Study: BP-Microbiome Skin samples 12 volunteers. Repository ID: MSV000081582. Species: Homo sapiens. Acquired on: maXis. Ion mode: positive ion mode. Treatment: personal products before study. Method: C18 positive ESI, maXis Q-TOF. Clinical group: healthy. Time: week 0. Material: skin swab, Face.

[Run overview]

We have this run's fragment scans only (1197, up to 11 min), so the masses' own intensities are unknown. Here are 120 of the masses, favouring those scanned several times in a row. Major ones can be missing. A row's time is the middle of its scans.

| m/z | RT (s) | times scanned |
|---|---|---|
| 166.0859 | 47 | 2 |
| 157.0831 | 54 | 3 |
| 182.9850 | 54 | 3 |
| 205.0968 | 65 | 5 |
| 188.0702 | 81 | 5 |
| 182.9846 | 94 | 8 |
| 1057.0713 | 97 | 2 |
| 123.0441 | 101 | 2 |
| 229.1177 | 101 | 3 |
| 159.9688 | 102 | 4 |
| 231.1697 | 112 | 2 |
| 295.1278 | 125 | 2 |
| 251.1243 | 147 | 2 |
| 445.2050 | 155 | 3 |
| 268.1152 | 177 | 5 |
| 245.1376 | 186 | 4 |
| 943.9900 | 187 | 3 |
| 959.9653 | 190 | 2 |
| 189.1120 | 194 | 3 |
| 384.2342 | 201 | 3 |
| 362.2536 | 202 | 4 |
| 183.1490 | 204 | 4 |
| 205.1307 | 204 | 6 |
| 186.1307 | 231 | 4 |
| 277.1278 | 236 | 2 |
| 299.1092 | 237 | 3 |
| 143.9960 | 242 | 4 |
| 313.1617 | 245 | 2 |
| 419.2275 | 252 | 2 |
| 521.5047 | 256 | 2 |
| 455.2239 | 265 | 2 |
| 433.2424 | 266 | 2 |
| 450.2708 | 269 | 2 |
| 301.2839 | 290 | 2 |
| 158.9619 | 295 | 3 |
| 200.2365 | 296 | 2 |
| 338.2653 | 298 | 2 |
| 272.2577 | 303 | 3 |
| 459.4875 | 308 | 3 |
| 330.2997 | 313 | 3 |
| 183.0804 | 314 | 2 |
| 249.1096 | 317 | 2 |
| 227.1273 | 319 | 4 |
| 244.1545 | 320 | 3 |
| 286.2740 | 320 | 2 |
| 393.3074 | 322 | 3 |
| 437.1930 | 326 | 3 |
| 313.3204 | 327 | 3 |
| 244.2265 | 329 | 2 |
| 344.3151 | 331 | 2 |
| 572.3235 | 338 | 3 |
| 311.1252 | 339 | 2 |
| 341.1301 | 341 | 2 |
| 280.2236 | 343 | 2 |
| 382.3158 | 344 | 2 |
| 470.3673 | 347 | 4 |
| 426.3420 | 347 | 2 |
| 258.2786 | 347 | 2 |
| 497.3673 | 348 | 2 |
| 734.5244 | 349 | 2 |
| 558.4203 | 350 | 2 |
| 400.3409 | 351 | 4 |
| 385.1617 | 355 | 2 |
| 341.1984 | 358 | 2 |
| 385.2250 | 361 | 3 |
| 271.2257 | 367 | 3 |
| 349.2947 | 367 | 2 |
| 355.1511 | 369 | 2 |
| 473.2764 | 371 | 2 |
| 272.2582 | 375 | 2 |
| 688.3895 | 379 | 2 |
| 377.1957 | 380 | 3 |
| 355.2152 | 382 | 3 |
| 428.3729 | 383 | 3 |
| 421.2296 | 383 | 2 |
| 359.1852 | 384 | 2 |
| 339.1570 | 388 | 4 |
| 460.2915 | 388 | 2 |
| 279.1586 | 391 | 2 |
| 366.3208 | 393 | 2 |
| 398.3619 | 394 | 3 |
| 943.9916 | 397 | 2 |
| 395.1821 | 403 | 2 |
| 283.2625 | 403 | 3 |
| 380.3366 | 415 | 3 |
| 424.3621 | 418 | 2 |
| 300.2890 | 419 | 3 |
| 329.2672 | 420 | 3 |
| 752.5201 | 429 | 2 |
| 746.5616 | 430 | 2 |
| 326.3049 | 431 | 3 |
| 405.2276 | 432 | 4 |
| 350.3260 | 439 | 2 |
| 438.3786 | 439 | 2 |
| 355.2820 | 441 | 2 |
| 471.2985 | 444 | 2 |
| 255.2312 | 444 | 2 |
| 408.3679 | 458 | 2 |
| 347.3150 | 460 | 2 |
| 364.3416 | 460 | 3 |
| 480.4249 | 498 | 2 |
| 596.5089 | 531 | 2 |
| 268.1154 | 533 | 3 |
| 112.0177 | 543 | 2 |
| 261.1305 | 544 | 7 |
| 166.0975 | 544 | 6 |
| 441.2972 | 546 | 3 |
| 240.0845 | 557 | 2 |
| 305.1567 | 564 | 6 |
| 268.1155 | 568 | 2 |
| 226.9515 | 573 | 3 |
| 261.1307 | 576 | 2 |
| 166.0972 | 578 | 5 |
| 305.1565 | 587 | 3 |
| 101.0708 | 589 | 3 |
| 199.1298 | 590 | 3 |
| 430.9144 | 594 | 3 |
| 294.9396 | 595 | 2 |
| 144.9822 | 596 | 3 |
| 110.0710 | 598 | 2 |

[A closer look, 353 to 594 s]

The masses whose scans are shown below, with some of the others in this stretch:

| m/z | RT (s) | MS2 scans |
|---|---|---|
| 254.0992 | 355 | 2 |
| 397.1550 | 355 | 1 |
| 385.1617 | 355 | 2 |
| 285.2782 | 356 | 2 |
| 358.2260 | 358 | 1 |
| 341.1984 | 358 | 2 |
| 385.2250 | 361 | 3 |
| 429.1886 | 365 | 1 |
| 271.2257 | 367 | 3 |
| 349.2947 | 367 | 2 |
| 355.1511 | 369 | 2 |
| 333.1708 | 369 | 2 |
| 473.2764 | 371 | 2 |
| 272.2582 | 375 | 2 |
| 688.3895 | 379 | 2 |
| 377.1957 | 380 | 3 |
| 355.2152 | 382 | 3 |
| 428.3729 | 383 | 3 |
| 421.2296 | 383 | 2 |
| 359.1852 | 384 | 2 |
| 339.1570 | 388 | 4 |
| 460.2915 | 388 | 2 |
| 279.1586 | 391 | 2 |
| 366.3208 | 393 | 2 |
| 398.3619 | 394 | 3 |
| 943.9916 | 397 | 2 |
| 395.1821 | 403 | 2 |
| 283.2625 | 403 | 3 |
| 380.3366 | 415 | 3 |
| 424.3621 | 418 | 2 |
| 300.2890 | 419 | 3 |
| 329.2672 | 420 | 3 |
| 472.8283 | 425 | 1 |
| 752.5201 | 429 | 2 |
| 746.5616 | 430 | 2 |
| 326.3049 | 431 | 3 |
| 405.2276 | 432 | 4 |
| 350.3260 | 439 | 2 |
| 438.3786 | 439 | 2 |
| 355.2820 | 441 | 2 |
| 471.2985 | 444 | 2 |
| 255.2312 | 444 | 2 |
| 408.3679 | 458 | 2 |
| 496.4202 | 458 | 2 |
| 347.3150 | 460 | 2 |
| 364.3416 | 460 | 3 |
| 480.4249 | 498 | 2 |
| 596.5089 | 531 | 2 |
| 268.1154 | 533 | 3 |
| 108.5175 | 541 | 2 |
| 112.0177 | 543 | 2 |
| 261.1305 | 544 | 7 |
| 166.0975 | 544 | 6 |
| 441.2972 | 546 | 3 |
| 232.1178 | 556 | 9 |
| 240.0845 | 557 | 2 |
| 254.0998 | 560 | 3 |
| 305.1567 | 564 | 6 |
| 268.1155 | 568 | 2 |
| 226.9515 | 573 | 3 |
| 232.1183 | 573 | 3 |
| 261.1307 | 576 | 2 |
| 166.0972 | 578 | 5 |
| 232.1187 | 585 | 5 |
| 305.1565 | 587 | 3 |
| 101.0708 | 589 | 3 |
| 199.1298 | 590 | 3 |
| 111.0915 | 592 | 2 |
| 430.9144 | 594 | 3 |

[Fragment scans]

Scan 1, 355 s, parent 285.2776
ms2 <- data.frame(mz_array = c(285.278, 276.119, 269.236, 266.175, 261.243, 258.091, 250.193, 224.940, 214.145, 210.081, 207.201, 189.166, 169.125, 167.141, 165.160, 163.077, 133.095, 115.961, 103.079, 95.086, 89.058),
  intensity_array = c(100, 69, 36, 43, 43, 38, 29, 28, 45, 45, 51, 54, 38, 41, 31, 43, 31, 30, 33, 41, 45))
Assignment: Tentative composition C18H37O2+. This scan alone may not settle the call. Some main peaks are unassigned, so the spectrum may be mixed.

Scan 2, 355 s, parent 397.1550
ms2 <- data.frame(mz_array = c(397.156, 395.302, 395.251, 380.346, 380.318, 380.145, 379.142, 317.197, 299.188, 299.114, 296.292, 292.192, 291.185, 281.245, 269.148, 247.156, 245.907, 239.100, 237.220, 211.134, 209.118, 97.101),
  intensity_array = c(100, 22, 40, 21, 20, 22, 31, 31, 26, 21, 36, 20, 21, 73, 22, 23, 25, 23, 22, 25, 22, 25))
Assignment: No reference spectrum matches. Formula: undetermined. Precursor loses H2O to 379.142, SO3 to 317.197. Fragments with one fitting formula: 97.101 C7H13+.

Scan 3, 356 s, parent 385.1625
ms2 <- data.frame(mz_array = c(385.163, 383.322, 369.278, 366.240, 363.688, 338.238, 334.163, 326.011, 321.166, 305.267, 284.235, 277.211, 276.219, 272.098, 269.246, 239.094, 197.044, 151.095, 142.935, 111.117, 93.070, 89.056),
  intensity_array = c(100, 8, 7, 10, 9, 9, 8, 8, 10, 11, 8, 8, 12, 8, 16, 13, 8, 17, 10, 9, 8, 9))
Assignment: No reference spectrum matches. Formula: undetermined. Fragments with one fitting formula: 111.117 C8H15+, 93.070 C7H9+.

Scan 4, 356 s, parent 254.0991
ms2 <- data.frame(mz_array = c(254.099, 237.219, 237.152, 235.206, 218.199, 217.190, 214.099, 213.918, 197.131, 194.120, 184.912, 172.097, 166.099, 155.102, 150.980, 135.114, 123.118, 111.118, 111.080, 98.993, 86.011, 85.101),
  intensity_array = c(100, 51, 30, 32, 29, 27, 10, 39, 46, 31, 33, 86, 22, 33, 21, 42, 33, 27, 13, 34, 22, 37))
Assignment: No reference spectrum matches. Formula: undetermined. Fragments with one fitting formula: 123.118 C9H15+, 85.101 C6H13+.

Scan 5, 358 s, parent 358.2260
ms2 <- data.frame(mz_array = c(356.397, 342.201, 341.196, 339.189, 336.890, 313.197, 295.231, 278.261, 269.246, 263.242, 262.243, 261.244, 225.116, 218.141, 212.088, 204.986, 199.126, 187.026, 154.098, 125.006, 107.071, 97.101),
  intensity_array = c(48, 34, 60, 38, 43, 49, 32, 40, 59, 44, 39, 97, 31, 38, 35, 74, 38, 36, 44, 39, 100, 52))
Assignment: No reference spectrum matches. Formula: undetermined. Precursor loses HPO3 to 278.261. Fragments with one fitting formula: 97.101 C7H13+.

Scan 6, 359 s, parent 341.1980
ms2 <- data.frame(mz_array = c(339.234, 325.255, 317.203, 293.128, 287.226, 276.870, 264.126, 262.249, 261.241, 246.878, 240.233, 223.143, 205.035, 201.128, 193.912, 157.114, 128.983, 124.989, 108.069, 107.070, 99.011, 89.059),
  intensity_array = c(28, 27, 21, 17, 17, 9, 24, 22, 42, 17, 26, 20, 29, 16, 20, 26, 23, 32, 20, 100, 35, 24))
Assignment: Composition C15H33O6S+; not identified further. This scan alone may not settle the call.

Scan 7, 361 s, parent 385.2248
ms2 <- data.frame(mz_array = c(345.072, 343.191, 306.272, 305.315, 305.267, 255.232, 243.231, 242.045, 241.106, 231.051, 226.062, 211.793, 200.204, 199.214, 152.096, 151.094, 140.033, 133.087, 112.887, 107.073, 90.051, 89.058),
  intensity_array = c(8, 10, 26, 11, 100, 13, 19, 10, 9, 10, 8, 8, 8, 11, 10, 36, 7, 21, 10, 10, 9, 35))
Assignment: Tentatively 2-[2-(2-undecoxyethoxy)ethoxy]ethyl hydrogen sulfate, CCCCCCCCCCCOCCOCCOCCOS(=O)(=O)O or a related isomer (C17H36O7S, [M+H]+). Class: Organic sulfuric acids and derivatives. This scan alone may not settle the call.
Fragment ions:
89.058 C4H9O2+
231.051 C6H15O7S+
243.231 C15H31O2+
255.232 C16H31O2+
305.267 C17H37O4+ loss of SO3

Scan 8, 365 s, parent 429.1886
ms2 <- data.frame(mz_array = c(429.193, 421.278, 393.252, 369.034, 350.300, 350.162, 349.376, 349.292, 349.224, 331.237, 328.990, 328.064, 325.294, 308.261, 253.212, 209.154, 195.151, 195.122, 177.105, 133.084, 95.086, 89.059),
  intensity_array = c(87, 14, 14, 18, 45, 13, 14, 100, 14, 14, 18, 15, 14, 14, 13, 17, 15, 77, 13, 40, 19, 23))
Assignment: Appears at about the same time as scan 7, and together they fit one molecule, C17H36O7S, as [M+H]+ there and [M+2Na-H]+ here. Going by this scan only: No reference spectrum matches. Formula: undetermined. Precursor loses HPO3 to 349.224. Fragments with one fitting formula: 95.086 C7H11+, 89.059 C4H9O2+.

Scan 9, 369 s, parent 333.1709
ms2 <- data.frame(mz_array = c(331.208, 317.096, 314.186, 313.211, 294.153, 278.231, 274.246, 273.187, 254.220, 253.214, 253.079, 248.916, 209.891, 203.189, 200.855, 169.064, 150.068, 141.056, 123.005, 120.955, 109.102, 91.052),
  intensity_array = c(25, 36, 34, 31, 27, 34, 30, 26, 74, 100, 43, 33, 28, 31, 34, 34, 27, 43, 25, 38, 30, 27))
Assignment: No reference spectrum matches. Formula: undetermined. Precursor loses SO3 to 253.214. Fragments with one fitting formula: 109.102 C8H13+.

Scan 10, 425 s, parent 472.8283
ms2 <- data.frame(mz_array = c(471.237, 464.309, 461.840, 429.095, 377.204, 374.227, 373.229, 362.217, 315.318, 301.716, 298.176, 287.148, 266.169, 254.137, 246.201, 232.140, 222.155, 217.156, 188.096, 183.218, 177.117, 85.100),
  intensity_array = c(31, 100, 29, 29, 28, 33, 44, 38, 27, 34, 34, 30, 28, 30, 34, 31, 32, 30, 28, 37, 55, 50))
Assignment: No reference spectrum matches. Formula: undetermined. Fragments with one fitting formula: 85.100 C6H13+.

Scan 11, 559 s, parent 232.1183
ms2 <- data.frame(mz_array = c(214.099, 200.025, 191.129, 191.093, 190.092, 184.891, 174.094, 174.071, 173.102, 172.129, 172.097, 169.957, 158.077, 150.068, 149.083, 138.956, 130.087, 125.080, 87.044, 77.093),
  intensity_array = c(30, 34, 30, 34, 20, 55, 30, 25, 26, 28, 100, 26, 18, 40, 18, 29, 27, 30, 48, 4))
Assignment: Tentative composition C10H18NO5+. This scan alone may not settle the call.

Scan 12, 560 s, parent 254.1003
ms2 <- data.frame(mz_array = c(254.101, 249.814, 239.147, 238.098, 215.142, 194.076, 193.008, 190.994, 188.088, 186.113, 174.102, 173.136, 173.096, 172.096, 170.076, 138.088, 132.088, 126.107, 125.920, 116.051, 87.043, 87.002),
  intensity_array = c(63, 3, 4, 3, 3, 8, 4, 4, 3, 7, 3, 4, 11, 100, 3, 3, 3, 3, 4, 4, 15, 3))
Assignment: Tentatively 2-[acetyl(2-acetyloxyethyl)amino]ethyl acetate, CC(=O)OCCN(CCOC(C)=O)C(C)=O (C10H17NO5, [M+Na]+). Class: Carboxylic acids and derivatives. This scan alone may not settle the call.
Fragment ions:
87.043 C4H7O2+
186.113 C9H16NO3+ loss of CHNaO2
254.101 precursor
Chance of each structure for C10H17NO5 [M+Na]+:
2-[acetyl(2-acetyloxyethyl)amino]ethyl acetate, CC(=O)OCCN(CCOC(C)=O)C(C)=O, p=0.55
not listed, p=0.45

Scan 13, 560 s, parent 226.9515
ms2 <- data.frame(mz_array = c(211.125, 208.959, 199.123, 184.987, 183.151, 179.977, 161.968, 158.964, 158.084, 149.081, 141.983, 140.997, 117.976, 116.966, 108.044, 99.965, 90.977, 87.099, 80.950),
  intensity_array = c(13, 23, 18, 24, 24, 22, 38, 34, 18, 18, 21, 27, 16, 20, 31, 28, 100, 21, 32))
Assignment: Likely salt cluster ion. This scan alone may not settle the call.

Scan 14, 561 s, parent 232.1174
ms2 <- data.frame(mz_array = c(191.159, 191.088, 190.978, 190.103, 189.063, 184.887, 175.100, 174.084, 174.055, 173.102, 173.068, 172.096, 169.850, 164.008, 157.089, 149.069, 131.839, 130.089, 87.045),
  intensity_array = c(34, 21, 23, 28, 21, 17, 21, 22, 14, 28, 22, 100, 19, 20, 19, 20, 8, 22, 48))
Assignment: Tentative composition C10H18NO5+. This scan alone may not settle the call.

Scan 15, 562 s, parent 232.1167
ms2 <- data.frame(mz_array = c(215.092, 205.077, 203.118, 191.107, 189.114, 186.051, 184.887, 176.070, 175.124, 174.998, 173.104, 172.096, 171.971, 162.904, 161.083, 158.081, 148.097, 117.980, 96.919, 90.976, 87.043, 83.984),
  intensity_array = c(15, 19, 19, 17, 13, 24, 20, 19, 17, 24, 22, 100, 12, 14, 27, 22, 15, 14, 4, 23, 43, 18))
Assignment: Tentative composition C10H18NO5+. This scan alone may not settle the call.
Fragment ions:
87.043 C4H7O2+
148.097 C6H14NO3+ loss of C4H4O2
158.081 C7H12NO3+ loss of C3H6O2
172.096 C8H14NO3+ loss of C2H4O2
215.092 C10H15O5+ loss of NH3

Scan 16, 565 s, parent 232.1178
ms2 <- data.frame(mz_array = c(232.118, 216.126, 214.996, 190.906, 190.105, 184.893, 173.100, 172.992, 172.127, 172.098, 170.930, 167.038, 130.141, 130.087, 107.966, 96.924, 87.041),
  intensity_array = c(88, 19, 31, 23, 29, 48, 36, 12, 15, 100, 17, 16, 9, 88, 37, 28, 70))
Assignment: Tentative composition C10H18NO5+. This scan alone may not settle the call.

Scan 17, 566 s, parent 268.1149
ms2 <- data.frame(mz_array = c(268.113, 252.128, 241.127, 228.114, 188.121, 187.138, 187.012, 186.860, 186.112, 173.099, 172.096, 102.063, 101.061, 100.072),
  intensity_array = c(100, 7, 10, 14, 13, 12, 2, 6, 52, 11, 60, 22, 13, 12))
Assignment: Ion C11H19NNaO5+, likely [M+Na]+ of C11H19NO5; structure open. Class: Carboxylic acids and derivatives. This scan alone may not settle the call.
Fragment ions:
101.061 C5H9O2+
186.112 C9H16NO3+ loss of C2H3NaO2
268.113 precursor
Chance of each structure for C11H19NO5 [M+Na]+:
CCC(=O)OCCN(CCOC(C)=O)C(C)=O (in silico), p=0.09
2-[formyl(2-propanoyloxyethyl)amino]ethyl propanoate, CCC(=O)OCCN(C=O)CCOC(=O)CC, p=0.08
not listed, p=0.83

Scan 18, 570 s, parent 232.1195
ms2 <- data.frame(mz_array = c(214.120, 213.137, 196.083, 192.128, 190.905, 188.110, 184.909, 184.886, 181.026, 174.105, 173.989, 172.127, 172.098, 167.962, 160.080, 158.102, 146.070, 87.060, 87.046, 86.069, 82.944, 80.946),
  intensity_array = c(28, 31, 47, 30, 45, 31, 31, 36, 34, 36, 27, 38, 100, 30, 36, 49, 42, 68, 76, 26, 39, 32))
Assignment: Tentative composition C10H18NO5+. This scan alone may not settle the call. Some main peaks are unassigned, so the spectrum may be mixed.

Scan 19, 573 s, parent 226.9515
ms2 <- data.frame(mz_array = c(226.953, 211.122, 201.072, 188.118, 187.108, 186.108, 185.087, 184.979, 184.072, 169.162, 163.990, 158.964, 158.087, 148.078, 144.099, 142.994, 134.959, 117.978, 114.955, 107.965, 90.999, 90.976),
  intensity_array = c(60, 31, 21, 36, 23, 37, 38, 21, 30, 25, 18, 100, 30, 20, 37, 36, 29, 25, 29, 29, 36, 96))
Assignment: Likely salt cluster ion. This scan alone may not settle the call.

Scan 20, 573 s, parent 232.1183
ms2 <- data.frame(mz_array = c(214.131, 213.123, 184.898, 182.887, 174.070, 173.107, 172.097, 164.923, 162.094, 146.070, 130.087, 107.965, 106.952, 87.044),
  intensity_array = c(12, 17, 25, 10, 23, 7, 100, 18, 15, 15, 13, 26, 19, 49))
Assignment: Tentative composition C10H18NO5+. This scan alone may not settle the call.

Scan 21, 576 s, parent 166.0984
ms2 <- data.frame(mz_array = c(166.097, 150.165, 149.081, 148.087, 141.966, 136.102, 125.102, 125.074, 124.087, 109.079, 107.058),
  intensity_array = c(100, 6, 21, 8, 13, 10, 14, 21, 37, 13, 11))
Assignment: Composition C8H12N3O+; not identified further. This scan alone may not settle the call.

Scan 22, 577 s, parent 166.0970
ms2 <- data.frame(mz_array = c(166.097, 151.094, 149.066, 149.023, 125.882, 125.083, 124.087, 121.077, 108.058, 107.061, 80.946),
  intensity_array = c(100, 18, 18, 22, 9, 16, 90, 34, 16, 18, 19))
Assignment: Ion C8H12N3O+, likely [M+H]+ of C8H11N3O; structure open. This scan alone may not settle the call.
Fragment ions:
107.061 C6H7N2+ loss of C2H5NO
121.077 C7H9N2+ loss of CH3NO
124.087 C6H10N3+ loss of C2H2O
166.097 precursor
Chance of each structure for C8H11N3O [M+H]+:
N-(2,5-dimethylpyrimidin-4-yl)acetamide, CC(=O)Nc1nc(C)ncc1C (in silico), p=0.06
N-(4,6-dimethylpyrimidin-2-yl)acetamide, CC(=O)Nc1nc(C)cc(C)n1, p=0.04
not listed, p=0.90

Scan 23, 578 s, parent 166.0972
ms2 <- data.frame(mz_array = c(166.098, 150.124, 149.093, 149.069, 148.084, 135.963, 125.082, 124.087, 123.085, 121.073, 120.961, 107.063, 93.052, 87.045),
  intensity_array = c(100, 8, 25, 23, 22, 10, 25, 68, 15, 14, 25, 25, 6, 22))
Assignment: Tentative composition C8H12N3O+.

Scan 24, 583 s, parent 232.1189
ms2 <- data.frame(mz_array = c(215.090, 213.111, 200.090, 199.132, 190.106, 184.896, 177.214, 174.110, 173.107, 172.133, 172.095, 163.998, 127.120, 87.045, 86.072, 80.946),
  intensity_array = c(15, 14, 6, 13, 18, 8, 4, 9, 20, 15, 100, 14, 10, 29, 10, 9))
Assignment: Tentative composition C10H18NO5+. This ion alone may not settle the call.
Fragment ions:
87.045 C4H7O2+
172.095 C8H14NO3+ loss of C2H4O2
190.106 C8H16NO4+ loss of C2H2O
215.090 C10H15O5+ loss of NH3

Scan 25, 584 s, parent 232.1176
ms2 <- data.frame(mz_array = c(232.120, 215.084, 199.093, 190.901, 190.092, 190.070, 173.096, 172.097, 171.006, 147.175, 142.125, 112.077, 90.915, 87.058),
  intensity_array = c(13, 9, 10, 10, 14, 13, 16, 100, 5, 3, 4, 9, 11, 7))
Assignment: Tentative composition C10H18NO5+. This ion alone may not settle the call.
Fragment ions:
172.097 C8H14NO3+ loss of C2H4O2
190.070 C7H12NO5+ loss of C3H6
232.120 precursor

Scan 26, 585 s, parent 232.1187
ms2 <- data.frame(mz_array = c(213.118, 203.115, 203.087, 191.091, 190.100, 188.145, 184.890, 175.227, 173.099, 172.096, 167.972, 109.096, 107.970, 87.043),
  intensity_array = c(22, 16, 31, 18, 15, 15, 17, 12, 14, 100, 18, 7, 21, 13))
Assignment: Tentative composition C10H18NO5+. This ion alone may not settle the call.

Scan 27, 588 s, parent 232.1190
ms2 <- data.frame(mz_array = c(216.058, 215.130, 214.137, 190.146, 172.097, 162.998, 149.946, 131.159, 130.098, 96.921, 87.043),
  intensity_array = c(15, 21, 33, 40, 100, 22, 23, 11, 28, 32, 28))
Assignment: Tentative composition C10H18NO5+. This ion alone may not settle the call.

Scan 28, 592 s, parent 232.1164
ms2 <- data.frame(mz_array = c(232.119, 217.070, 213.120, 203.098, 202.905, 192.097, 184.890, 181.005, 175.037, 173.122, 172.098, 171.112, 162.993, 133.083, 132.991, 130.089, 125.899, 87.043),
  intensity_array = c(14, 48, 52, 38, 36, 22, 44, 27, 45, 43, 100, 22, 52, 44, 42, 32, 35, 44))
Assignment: Tentative composition C10H18NO5+. This ion alone may not settle the call. Some main peaks are unassigned, so the spectrum may be mixed.

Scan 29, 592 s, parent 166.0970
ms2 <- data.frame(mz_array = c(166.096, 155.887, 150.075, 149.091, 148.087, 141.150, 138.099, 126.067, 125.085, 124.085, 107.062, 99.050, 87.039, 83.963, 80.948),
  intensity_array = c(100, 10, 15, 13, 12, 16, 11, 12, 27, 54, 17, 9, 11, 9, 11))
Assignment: Composition C8H12N3O+; not identified further. This scan alone may not settle the call.

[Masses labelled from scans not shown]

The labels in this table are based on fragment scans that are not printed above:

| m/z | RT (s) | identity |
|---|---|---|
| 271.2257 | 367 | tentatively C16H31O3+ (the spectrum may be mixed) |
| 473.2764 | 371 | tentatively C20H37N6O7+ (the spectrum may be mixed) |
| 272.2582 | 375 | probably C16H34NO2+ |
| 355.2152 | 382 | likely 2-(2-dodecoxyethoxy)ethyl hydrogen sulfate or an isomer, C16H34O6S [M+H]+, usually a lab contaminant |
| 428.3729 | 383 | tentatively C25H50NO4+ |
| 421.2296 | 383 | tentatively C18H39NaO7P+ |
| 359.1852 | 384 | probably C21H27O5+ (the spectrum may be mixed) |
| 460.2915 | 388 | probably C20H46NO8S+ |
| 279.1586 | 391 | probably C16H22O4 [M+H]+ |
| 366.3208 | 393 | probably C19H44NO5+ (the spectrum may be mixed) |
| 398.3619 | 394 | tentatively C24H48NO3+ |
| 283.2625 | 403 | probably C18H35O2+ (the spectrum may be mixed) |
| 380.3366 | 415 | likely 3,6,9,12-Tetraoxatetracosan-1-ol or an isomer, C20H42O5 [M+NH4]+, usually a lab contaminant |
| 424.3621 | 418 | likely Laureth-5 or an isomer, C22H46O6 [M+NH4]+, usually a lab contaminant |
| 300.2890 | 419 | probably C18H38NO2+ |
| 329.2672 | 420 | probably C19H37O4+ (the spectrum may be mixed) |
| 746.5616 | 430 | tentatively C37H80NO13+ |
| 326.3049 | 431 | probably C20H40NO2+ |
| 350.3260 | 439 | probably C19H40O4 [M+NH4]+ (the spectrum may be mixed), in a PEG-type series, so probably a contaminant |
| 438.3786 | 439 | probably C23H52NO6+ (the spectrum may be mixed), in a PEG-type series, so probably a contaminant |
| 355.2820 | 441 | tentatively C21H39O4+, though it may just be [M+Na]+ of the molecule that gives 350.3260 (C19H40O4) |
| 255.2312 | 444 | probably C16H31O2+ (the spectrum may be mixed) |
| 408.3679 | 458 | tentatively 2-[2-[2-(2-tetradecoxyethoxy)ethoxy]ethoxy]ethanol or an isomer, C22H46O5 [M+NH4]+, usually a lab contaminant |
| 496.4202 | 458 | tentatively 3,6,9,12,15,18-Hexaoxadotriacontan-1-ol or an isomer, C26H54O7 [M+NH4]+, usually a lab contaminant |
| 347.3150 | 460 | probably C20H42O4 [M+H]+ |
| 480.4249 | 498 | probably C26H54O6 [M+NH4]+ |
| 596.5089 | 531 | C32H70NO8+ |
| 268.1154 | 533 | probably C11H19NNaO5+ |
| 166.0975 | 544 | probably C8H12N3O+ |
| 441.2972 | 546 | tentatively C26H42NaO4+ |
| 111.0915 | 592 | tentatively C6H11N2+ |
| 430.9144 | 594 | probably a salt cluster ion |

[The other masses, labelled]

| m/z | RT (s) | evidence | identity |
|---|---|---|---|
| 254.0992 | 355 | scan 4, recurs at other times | unknown (perhaps background, or a peak's tail) |
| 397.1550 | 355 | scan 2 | unknown |
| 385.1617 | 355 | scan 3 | unknown |
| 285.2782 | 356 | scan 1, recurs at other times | tentatively C18H37O2+ (the spectrum may be mixed) (perhaps background, or a peak's tail) |
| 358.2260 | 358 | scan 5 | unknown |
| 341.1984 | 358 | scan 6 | probably C15H33O6S+, in a PEG-type series, so probably a contaminant |
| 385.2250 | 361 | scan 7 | tentatively 2-[2-(2-undecoxyethoxy)ethoxy]ethyl hydrogen sulfate or an isomer, C17H36O7S [M+H]+, usually a lab contaminant |
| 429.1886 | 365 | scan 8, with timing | probably [M+2Na-H]+ of the molecule that gives 385.2250 (C17H36O7S), usually a lab contaminant |
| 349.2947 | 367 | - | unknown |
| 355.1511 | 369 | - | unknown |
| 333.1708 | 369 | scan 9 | unknown |
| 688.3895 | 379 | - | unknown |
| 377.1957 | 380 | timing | probably [M+Na]+ of the molecule that gives 355.2152 (likely 2-(2-dodecoxyethoxy)ethyl hydrogen sulfate or an isomer), usually a lab contaminant |
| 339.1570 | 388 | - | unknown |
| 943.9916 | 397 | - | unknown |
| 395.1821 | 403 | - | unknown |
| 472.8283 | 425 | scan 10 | unknown |
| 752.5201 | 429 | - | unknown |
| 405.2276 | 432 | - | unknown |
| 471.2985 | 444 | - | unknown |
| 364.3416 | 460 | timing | probably [M+NH4]+ of the molecule that gives 347.3150 (C20H42O4) |
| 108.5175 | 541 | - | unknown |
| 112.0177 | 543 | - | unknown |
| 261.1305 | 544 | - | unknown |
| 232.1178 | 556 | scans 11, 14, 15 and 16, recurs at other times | tentatively C10H18NO5+ (perhaps background, or a peak's tail) |
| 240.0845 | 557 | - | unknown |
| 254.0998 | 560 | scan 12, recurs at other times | tentatively 2-[acetyl(2-acetyloxyethyl)amino]ethyl acetate, C10H17NO5 [M+Na]+, usually a lab contaminant (perhaps background, or a peak's tail) |
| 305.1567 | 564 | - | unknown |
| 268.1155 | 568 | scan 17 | probably C11H19NO5 [M+Na]+ |
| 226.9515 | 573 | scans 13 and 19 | probably a salt cluster ion |
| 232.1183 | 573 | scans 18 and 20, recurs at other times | tentatively C10H18NO5+ (the spectrum may be mixed) (perhaps background, or a peak's tail) |
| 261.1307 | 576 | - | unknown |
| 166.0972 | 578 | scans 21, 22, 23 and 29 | probably C8H11N3O [M+H]+ |
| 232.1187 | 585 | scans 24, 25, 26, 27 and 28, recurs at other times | tentatively C10H18NO5+ (perhaps background, or a peak's tail) |
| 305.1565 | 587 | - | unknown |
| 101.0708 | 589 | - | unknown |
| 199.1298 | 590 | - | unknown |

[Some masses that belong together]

- At 361 s, 2 masses probably come from one molecule, tentatively 2-[2-(2-undecoxyethoxy)ethoxy]ethyl hydrogen sulfate or an isomer (C17H36O7S), usually a lab contaminant: 385.2250 [M+H]+ and 429.1886 [M+2Na-H]+.
- At 382 s, 2 masses probably come from one molecule, likely 2-(2-dodecoxyethoxy)ethyl hydrogen sulfate or an isomer (C16H34O6S), usually a lab contaminant: 355.2152 [M+H]+ and 377.1957 [M+Na]+.
- At 460 s, 2 masses probably come from one molecule, C20H42O4: 347.3150 [M+H]+ and 364.3416 [M+NH4]+.